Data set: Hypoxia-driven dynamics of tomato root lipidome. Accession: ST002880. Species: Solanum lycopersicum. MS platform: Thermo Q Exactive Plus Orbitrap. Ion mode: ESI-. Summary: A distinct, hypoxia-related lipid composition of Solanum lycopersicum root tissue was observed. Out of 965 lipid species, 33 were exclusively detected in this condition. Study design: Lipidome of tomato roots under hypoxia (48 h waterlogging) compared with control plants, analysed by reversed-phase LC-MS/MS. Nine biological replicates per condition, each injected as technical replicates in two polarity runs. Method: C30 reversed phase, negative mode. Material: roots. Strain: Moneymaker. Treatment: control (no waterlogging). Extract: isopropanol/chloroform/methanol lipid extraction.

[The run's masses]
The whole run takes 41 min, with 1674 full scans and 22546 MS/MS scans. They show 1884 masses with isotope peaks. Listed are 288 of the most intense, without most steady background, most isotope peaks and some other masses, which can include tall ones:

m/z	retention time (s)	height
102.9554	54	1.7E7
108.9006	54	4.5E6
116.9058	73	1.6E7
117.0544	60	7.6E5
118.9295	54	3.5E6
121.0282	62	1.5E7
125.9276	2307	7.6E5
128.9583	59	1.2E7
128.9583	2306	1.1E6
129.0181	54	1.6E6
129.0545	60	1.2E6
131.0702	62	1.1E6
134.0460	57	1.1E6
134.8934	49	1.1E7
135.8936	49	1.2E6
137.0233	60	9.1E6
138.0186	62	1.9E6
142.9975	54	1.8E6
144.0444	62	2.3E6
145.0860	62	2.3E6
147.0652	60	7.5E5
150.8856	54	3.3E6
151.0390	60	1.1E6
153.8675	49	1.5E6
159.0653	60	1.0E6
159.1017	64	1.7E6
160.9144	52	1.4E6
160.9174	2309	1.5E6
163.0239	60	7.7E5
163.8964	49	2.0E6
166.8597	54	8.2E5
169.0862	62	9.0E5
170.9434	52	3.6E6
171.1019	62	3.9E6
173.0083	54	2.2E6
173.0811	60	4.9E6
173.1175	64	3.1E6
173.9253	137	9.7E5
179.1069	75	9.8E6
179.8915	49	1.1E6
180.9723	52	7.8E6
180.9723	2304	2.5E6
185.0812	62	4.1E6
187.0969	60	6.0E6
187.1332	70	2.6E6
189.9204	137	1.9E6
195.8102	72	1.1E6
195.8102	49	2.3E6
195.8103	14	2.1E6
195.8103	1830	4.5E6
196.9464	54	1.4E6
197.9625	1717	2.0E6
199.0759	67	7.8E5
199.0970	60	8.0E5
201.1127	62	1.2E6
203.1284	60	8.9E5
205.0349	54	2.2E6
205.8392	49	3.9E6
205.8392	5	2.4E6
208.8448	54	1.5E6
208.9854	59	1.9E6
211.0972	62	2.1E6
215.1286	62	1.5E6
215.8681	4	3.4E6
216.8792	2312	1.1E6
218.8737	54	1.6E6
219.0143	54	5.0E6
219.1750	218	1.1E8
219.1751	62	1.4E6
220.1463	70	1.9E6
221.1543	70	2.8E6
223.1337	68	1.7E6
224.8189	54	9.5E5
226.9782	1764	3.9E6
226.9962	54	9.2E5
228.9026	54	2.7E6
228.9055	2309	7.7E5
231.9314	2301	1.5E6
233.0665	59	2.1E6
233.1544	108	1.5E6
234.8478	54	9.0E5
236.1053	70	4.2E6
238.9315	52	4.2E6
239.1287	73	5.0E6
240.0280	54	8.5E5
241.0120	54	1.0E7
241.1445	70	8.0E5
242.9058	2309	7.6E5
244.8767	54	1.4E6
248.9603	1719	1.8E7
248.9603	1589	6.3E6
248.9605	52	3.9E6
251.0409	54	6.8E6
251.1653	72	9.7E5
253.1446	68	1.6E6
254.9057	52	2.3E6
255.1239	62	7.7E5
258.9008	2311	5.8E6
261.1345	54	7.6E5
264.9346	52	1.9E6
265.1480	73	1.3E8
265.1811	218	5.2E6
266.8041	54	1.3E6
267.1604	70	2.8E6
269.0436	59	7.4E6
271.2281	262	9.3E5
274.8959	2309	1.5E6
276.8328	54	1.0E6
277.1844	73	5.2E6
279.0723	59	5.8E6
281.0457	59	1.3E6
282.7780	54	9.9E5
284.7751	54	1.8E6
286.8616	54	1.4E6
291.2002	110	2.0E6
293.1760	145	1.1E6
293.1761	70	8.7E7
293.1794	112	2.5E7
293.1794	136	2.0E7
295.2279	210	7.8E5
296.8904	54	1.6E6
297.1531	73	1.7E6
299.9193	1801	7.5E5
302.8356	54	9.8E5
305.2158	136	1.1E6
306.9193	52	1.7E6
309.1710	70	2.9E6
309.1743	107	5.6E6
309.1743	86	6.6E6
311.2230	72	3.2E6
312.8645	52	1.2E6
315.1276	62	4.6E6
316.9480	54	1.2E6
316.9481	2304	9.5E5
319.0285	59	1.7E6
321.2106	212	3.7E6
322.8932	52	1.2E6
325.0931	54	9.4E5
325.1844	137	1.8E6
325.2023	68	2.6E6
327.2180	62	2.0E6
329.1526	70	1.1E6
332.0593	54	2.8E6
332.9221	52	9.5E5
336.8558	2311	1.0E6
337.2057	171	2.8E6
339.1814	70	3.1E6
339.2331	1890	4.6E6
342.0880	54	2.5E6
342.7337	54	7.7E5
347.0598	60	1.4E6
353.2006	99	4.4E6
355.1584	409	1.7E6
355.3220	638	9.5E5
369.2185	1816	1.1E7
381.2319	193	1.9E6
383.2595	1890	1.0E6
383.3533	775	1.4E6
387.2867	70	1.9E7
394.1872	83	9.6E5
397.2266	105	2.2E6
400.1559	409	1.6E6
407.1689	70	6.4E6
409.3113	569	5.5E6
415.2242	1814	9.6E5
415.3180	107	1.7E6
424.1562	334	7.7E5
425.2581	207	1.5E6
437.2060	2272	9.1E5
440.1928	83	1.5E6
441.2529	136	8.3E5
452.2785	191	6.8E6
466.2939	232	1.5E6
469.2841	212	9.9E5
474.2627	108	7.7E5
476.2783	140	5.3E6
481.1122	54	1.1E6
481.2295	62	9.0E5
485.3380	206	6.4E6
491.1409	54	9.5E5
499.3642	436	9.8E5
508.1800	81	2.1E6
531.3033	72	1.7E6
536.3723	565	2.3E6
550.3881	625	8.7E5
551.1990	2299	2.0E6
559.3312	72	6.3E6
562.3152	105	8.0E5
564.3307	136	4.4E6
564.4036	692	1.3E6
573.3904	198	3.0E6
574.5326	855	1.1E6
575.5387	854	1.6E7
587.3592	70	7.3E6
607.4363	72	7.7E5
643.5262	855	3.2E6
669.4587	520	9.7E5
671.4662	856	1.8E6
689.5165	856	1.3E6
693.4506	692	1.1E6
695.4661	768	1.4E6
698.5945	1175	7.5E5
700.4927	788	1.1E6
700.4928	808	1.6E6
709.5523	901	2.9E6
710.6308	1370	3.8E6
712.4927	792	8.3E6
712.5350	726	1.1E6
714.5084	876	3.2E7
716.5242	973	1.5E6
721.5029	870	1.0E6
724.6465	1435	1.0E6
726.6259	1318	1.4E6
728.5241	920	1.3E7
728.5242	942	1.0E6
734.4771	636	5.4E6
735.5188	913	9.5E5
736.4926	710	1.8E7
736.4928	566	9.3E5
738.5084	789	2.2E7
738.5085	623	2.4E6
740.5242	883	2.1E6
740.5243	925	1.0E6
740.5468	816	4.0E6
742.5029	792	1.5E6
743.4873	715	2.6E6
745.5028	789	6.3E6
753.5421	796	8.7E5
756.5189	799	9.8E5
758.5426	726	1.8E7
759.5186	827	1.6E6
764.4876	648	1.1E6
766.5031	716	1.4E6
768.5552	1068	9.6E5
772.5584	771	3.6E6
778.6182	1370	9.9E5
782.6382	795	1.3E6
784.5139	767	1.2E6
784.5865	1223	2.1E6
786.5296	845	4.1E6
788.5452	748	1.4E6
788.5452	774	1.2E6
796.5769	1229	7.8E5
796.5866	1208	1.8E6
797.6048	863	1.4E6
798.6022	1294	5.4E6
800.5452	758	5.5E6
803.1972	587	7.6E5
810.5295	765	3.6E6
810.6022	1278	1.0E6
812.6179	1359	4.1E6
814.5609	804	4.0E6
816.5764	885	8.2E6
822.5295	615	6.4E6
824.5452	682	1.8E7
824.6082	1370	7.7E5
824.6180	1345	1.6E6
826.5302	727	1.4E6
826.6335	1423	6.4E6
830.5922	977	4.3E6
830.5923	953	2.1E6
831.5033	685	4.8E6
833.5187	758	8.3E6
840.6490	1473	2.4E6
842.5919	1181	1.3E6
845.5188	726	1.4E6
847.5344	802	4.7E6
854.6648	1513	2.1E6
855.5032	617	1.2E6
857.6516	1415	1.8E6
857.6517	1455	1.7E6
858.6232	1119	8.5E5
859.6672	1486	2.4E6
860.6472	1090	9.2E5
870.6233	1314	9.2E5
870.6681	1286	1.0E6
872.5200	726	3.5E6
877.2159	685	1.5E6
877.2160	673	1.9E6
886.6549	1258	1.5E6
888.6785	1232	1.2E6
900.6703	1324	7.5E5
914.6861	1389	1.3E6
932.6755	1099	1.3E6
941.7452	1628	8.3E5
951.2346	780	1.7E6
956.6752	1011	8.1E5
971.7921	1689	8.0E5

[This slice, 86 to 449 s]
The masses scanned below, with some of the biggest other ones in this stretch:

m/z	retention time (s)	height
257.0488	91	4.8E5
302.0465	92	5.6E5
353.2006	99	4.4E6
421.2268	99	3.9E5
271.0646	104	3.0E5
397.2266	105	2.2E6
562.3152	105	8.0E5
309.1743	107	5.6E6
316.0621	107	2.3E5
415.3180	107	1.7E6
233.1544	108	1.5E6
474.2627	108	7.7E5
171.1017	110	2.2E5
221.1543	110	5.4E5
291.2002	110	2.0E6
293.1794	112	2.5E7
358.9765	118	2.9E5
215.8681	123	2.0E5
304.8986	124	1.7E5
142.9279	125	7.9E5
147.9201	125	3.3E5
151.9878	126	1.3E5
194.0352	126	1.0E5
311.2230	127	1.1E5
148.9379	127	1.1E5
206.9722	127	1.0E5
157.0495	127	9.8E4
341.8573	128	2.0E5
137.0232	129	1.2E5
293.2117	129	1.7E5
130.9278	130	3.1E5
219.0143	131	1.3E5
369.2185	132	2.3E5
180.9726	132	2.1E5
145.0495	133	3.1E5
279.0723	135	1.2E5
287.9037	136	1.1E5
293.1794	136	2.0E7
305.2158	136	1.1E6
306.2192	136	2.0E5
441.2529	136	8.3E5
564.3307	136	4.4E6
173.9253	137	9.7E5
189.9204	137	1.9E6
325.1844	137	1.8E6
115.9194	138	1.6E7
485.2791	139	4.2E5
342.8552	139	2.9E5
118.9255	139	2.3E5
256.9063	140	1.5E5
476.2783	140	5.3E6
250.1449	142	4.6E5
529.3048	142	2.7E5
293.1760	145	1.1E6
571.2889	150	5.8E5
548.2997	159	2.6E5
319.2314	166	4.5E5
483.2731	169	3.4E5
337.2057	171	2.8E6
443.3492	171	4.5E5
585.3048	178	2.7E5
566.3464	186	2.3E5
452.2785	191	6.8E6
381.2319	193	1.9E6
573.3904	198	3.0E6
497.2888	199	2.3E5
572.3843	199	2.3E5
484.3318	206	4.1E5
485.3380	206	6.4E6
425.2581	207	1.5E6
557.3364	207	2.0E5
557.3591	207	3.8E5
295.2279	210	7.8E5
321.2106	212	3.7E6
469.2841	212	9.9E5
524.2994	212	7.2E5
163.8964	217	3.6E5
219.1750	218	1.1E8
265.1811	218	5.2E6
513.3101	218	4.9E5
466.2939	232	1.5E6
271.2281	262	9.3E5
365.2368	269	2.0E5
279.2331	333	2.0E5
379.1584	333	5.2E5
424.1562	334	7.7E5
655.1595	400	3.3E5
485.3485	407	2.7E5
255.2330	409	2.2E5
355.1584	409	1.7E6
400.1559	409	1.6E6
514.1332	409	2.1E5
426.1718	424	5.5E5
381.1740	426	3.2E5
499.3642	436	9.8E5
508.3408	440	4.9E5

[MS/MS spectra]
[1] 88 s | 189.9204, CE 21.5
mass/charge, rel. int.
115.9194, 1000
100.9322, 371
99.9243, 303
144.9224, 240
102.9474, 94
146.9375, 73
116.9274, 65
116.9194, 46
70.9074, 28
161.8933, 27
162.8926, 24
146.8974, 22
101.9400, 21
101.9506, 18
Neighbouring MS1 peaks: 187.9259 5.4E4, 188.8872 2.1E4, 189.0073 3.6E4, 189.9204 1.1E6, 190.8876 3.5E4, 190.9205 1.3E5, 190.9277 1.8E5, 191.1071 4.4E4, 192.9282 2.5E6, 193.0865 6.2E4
Likely inorganic or metal-containing ion. Confidence 0.80.

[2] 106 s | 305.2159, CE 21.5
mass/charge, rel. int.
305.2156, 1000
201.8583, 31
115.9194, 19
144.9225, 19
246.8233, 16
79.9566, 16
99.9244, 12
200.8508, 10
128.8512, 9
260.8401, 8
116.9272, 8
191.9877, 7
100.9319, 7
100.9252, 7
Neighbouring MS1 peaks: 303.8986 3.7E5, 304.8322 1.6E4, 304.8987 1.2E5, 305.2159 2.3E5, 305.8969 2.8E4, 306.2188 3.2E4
The ion is C16H33O3S-. This scan alone may not settle the call.

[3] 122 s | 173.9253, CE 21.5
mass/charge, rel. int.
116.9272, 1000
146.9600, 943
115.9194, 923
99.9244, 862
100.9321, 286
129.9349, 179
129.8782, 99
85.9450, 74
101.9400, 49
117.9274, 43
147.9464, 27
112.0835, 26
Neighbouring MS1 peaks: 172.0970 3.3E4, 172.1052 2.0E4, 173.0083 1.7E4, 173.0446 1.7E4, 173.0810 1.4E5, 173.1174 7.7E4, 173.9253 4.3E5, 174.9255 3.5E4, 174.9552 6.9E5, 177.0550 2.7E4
Likely inorganic or metal-containing ion. Confidence 0.80.

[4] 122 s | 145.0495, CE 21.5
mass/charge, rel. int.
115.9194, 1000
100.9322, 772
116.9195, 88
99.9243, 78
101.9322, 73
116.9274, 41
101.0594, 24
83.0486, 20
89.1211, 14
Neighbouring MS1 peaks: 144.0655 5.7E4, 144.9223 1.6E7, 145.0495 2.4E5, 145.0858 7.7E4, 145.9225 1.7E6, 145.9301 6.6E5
Likely inorganic or metal-containing ion. Confidence 0.80. The spectrum may be mixed.

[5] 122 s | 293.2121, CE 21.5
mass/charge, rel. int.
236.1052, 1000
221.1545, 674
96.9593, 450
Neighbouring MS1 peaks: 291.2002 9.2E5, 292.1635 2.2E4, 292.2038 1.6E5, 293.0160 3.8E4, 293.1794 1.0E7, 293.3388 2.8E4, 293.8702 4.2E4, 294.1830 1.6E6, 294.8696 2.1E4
The ion is C18H29O3-. This scan alone may not settle the call. The spectrum may be mixed.

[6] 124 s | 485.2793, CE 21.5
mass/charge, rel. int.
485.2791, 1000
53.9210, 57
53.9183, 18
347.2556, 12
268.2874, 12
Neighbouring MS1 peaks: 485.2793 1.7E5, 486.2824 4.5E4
Tentative composition C22H44O9P-. What was isolated is the M+2 isotope of that ion.

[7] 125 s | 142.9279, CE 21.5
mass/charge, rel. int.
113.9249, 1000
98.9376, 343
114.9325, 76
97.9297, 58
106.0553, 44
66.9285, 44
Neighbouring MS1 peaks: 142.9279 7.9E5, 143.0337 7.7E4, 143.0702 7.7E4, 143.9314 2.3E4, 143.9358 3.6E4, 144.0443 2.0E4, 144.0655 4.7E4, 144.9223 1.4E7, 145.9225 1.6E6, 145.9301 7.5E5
Likely inorganic or metal-containing ion. This scan alone may not settle the call. Confidence 0.78.

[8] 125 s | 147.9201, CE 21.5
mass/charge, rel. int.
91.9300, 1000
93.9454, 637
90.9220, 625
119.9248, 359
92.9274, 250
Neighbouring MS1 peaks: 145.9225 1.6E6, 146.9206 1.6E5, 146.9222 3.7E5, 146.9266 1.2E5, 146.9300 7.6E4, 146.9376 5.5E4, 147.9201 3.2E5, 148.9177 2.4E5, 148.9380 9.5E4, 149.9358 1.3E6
Likely inorganic or metal-containing ion. Confidence 0.80.

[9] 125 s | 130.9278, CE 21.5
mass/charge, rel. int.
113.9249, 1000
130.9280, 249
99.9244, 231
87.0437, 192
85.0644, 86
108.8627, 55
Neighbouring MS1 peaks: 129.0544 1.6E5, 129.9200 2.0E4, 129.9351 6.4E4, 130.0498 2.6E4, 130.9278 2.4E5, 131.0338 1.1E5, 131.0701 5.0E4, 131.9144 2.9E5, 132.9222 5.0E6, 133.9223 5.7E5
Likely inorganic or metal-containing ion. Confidence 0.80.

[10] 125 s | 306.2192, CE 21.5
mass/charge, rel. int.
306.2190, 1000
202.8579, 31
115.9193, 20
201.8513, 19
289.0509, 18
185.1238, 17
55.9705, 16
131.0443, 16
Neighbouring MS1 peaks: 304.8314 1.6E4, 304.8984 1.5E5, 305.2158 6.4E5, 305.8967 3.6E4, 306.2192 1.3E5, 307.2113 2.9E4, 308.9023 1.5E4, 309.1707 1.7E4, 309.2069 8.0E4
The ion is C16H33O3S-. What was isolated is the M+1 isotope of that ion.

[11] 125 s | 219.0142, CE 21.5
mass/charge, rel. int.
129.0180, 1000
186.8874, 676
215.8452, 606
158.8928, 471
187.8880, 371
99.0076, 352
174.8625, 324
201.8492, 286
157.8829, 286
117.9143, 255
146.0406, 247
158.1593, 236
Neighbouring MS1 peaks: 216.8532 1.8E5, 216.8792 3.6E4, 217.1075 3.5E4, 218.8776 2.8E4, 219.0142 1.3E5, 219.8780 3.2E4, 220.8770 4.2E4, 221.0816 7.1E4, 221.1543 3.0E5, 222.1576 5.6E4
Likely inorganic or metal-containing ion. Confidence 0.80.

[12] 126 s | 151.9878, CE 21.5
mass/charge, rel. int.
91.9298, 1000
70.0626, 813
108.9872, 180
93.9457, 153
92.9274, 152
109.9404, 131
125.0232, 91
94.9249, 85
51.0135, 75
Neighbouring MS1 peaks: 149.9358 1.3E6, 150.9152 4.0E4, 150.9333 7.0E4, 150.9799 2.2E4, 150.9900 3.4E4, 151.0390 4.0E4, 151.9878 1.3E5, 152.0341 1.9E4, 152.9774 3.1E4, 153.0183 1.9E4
Likely inorganic or metal-containing ion. Confidence 0.80.

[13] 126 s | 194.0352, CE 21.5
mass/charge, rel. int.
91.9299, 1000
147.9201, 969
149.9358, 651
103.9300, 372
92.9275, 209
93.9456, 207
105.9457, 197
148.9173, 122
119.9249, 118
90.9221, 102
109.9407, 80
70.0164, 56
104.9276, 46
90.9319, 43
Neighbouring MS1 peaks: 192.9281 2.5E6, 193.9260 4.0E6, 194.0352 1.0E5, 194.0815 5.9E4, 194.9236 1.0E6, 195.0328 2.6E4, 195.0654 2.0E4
Likely inorganic or metal-containing ion. Confidence 0.80. The spectrum may be mixed.

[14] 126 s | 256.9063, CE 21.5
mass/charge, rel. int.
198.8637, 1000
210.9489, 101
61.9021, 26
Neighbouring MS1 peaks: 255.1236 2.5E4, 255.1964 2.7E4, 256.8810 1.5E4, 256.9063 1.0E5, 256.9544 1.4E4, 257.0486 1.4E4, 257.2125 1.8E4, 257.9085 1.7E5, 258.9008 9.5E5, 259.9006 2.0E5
Likely inorganic or metal-containing ion. This scan alone may not settle the call. Confidence 0.78.

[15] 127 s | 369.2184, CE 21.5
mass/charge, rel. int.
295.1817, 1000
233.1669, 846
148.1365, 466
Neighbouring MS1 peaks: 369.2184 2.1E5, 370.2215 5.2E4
Tentative composition C22H29N2O3-. This scan alone may not settle the call. Confidence 0.69.
Annotated peaks: 233.1669: C14H21N2O- | 295.1817: C19H23N2O- (C3H6O2 lost)

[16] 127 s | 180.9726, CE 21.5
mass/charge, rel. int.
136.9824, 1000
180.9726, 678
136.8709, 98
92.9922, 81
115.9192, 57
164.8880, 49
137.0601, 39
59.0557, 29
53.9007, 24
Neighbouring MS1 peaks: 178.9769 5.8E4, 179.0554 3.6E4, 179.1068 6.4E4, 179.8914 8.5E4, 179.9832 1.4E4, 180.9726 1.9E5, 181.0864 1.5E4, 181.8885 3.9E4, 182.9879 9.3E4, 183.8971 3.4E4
Likely inorganic or metal-containing ion. Confidence 0.80.

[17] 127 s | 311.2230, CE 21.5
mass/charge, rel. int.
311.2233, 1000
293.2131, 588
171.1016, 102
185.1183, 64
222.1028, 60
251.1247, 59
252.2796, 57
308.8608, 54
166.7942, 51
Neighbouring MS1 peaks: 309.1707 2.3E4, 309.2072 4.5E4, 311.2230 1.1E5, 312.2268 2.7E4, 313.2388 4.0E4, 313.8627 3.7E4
Likely formula C18H32O4 ([M-H]-, ion C18H31O4-). This scan alone may not settle the call. Confidence 0.88.
Annotated peaks: 185.1183: C10H17O3- | 293.2131: C18H29O3- (H2O lost) | 311.2233: C18H31O4- (precursor)

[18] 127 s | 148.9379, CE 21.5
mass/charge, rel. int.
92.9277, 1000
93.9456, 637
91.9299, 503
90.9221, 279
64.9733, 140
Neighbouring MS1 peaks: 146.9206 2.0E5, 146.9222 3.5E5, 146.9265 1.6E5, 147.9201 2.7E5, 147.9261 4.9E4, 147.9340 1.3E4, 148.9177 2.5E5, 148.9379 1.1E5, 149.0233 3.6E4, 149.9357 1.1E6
Likely inorganic or metal-containing ion. Confidence 0.80. The spectrum may be mixed.

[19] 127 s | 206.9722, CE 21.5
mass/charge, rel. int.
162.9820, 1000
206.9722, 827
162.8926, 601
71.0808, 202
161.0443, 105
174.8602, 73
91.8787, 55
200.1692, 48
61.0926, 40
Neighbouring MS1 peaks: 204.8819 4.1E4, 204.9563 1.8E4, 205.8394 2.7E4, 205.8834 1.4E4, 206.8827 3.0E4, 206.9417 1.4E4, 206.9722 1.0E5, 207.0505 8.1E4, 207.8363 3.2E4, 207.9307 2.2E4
Likely inorganic or metal-containing ion. Confidence 0.80. The spectrum may be mixed.

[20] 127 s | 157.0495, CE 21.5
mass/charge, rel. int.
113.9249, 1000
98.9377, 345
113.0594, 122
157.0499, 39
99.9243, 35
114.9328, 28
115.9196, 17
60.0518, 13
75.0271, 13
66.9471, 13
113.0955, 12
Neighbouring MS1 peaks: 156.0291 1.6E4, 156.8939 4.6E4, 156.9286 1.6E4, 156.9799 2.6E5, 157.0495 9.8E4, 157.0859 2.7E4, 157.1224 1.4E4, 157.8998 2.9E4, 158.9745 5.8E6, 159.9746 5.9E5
Likely inorganic or metal-containing ion. Confidence 0.80. The spectrum may be mixed.

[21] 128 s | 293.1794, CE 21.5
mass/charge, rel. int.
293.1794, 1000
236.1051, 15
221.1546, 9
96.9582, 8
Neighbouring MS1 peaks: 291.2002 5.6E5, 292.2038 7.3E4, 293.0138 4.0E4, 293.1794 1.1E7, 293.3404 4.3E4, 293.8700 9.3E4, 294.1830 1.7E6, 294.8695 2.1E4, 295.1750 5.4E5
[M-H]- of C14H30O4S; probably Myristyl sulfate, CCCCCCCCCCCCCCOS(=O)(=O)O or a near isomer.

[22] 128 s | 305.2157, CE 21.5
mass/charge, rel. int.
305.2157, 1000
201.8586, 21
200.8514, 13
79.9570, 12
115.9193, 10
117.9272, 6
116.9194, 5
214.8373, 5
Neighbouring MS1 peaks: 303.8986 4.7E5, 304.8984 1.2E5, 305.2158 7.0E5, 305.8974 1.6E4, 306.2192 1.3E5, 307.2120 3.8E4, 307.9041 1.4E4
The ion is C16H33O3S-.

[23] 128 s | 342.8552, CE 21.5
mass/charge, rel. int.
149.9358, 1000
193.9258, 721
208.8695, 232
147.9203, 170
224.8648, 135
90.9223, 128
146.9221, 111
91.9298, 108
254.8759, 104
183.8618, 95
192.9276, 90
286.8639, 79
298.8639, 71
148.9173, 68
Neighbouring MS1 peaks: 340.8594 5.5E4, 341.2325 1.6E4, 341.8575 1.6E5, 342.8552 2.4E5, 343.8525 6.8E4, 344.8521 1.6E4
Likely inorganic or metal-containing ion. Confidence 0.80.

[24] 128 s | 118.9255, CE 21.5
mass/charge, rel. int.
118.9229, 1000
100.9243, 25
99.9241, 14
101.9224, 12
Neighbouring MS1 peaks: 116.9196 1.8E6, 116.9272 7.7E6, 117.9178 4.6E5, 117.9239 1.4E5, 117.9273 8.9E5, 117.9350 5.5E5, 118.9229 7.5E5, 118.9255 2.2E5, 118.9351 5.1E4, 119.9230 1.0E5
Likely inorganic or metal-containing ion. Confidence 0.80.

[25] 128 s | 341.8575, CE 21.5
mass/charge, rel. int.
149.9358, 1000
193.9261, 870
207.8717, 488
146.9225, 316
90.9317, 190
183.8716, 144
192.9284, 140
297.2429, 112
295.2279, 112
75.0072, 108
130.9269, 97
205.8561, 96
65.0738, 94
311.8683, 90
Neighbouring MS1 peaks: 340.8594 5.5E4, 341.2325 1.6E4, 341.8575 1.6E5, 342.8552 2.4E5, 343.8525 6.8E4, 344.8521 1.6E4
Likely inorganic or metal-containing ion. Confidence 0.80.

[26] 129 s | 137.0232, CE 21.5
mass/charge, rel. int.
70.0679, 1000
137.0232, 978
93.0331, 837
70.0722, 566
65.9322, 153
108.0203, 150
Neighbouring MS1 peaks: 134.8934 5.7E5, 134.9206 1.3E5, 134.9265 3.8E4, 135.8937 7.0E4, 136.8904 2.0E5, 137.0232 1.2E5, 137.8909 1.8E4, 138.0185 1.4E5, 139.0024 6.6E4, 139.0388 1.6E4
Likely inorganic or metal-containing ion. This scan alone may not settle the call. Confidence 0.78. The spectrum may be mixed.

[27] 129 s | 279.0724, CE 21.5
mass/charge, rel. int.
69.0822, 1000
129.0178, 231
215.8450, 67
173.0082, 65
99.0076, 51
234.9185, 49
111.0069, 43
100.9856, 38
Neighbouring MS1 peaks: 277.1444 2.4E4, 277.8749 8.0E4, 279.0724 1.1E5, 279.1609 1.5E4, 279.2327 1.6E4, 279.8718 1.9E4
The ion is C10H15O9-. This scan alone may not settle the call. Much of the strong signal is not assigned to this ion.

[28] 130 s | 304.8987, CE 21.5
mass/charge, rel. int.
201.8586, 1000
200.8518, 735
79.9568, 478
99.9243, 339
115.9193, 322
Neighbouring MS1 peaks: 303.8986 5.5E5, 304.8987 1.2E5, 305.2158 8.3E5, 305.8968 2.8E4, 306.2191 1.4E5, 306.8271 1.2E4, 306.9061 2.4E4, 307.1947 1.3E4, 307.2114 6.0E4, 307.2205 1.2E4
Likely inorganic or metal-containing ion. Confidence 0.80. The spectrum may be mixed.

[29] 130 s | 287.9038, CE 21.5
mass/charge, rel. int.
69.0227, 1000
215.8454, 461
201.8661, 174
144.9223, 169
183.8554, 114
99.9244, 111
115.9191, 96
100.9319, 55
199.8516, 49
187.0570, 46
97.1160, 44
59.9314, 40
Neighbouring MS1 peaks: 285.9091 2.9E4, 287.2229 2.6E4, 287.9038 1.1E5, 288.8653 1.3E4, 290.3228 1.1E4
Likely inorganic or metal-containing ion. Confidence 0.65.

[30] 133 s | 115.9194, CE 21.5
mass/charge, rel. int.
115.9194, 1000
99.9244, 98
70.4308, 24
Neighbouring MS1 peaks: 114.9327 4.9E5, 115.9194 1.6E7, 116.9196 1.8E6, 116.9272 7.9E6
Likely inorganic or metal-containing ion. This scan alone may not settle the call. Confidence 0.78.

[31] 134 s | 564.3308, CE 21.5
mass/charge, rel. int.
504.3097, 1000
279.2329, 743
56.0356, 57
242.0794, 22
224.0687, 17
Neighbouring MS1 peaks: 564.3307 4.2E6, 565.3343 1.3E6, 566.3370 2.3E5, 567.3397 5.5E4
LPC 18:2, C26H50NO7P, [M+HCOO]-; lysophosphatidylcholine by its class-specific fragments.
Annotated peaks: 279.2329: C18H31O2- | 504.3097: C25H47NO7P- (C2H4O2 lost)

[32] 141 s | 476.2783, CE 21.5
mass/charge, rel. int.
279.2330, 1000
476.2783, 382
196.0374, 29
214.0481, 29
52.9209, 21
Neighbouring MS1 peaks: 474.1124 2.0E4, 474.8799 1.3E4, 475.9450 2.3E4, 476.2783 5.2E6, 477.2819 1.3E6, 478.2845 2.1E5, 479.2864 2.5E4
Likely formula C23H44NO7P ([M-H]-, ion C23H43NO7P-). Confidence 1.00. Likely class: Glycerophospholipids.
Annotated peaks: 279.2330: C18H31O2- | 476.2783: C23H43NO7P- (precursor)

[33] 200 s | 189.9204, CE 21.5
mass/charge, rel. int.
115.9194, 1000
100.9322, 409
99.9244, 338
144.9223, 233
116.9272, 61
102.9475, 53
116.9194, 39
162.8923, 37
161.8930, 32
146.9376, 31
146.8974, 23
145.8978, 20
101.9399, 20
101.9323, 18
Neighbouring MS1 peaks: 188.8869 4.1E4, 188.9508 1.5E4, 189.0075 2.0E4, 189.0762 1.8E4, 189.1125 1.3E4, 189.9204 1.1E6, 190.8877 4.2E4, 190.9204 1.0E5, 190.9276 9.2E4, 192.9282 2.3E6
Likely inorganic or metal-containing ion. Confidence 0.80.

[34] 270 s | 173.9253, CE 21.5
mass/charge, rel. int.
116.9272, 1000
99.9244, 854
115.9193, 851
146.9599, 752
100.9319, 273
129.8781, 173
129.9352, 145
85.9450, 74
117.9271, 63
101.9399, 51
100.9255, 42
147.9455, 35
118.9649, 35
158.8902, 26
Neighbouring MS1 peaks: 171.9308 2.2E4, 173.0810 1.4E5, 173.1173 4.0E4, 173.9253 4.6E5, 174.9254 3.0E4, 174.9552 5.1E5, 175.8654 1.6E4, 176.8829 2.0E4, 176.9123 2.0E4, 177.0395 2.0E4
Likely inorganic or metal-containing ion. Confidence 0.80.

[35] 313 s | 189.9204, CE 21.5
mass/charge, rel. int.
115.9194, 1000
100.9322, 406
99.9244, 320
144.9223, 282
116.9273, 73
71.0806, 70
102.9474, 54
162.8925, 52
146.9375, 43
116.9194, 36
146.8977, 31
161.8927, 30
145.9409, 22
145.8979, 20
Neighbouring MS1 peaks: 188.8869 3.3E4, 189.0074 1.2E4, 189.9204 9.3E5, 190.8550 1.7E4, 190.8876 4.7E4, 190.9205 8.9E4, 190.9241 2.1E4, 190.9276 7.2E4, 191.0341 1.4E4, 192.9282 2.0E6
Likely inorganic or metal-containing ion. Confidence 0.80.

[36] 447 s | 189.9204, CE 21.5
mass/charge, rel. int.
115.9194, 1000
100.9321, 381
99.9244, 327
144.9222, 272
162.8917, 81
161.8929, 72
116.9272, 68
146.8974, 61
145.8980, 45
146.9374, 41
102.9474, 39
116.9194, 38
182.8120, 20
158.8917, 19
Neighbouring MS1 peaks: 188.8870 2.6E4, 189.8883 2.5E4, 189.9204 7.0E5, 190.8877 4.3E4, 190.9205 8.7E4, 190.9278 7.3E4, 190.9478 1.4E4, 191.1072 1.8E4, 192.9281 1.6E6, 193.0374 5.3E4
Likely inorganic or metal-containing ion. Confidence 0.80.

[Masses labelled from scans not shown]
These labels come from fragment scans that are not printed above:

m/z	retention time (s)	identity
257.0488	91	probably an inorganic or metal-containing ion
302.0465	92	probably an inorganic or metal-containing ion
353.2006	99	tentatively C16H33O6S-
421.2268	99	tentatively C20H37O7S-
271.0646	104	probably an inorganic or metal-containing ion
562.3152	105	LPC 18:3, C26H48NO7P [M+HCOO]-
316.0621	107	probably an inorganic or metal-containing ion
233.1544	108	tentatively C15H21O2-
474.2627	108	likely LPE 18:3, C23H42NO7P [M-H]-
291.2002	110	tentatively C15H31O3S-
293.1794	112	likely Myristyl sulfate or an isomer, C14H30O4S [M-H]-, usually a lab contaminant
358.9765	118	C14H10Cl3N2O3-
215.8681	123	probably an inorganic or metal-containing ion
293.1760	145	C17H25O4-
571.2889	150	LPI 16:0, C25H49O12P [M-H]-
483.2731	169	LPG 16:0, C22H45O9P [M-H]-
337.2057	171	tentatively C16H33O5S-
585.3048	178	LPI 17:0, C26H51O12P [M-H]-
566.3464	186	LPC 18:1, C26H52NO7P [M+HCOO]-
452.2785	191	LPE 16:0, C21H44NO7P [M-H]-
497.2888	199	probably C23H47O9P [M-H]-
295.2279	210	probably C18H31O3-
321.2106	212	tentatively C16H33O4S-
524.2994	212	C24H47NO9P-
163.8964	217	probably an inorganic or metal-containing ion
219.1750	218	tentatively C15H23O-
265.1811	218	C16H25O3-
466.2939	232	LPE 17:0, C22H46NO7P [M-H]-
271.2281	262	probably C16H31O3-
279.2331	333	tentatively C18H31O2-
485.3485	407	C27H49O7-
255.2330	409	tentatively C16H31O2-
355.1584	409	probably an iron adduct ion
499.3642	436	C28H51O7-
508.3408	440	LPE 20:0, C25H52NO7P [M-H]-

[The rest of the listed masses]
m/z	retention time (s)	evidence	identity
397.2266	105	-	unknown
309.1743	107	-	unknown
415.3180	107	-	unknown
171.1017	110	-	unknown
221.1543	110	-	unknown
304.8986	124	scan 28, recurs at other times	probably an inorganic or metal-containing ion (perhaps background, or a peak's tail)
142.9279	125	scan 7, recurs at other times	probably an inorganic or metal-containing ion (perhaps background, or a peak's tail)
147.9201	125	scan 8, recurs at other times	probably an inorganic or metal-containing ion (perhaps background, or a peak's tail)
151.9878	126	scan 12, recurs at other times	probably an inorganic or metal-containing ion (perhaps background, or a peak's tail)
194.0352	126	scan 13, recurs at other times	probably an inorganic or metal-containing ion (perhaps background, or a peak's tail)
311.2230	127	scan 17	probably C18H32O4 [M-H]-
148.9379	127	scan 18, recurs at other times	probably an inorganic or metal-containing ion (perhaps background, or a peak's tail)
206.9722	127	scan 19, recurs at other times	probably an inorganic or metal-containing ion (perhaps background, or a peak's tail)
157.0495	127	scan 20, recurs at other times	probably an inorganic or metal-containing ion (perhaps background, or a peak's tail)
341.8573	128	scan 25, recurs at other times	probably an inorganic or metal-containing ion (perhaps background, or a peak's tail)
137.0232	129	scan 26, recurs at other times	probably an inorganic or metal-containing ion (perhaps background, or a peak's tail)
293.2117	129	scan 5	probably C18H29O3- (the spectrum may be mixed)
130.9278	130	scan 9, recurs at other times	probably an inorganic or metal-containing ion (perhaps background, or a peak's tail)
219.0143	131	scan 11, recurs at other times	probably an inorganic or metal-containing ion (perhaps background, or a peak's tail)
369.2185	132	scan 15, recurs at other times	tentatively C22H29N2O3- (perhaps background, or a peak's tail)
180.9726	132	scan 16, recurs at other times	probably an inorganic or metal-containing ion (perhaps background, or a peak's tail)
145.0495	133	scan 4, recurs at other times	probably an inorganic or metal-containing ion (perhaps background, or a peak's tail)
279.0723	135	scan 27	probably C10H15O9- (the spectrum may be mixed)
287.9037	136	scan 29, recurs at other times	probably an inorganic or metal-containing ion (perhaps background, or a peak's tail)
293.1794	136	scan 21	likely Myristyl sulfate or an isomer, C14H30O4S [M-H]-, usually a lab contaminant
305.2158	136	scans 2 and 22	probably C16H33O3S-
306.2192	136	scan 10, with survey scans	probably an isotope peak of 305.2158
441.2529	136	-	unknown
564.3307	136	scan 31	LPC 18:2, C26H50NO7P [M+HCOO]-
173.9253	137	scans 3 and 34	probably an inorganic or metal-containing ion
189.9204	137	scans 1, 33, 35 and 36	probably an inorganic or metal-containing ion
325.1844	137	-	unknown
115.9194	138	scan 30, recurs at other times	probably an inorganic or metal-containing ion (perhaps background, or a peak's tail)
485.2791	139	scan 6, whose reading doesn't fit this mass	unknown
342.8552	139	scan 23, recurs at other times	probably an inorganic or metal-containing ion (perhaps background, or a peak's tail)
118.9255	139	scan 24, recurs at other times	probably an inorganic or metal-containing ion (perhaps background, or a peak's tail)
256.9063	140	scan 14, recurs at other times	probably an inorganic or metal-containing ion (perhaps background, or a peak's tail)
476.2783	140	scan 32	probably C23H44NO7P [M-H]-
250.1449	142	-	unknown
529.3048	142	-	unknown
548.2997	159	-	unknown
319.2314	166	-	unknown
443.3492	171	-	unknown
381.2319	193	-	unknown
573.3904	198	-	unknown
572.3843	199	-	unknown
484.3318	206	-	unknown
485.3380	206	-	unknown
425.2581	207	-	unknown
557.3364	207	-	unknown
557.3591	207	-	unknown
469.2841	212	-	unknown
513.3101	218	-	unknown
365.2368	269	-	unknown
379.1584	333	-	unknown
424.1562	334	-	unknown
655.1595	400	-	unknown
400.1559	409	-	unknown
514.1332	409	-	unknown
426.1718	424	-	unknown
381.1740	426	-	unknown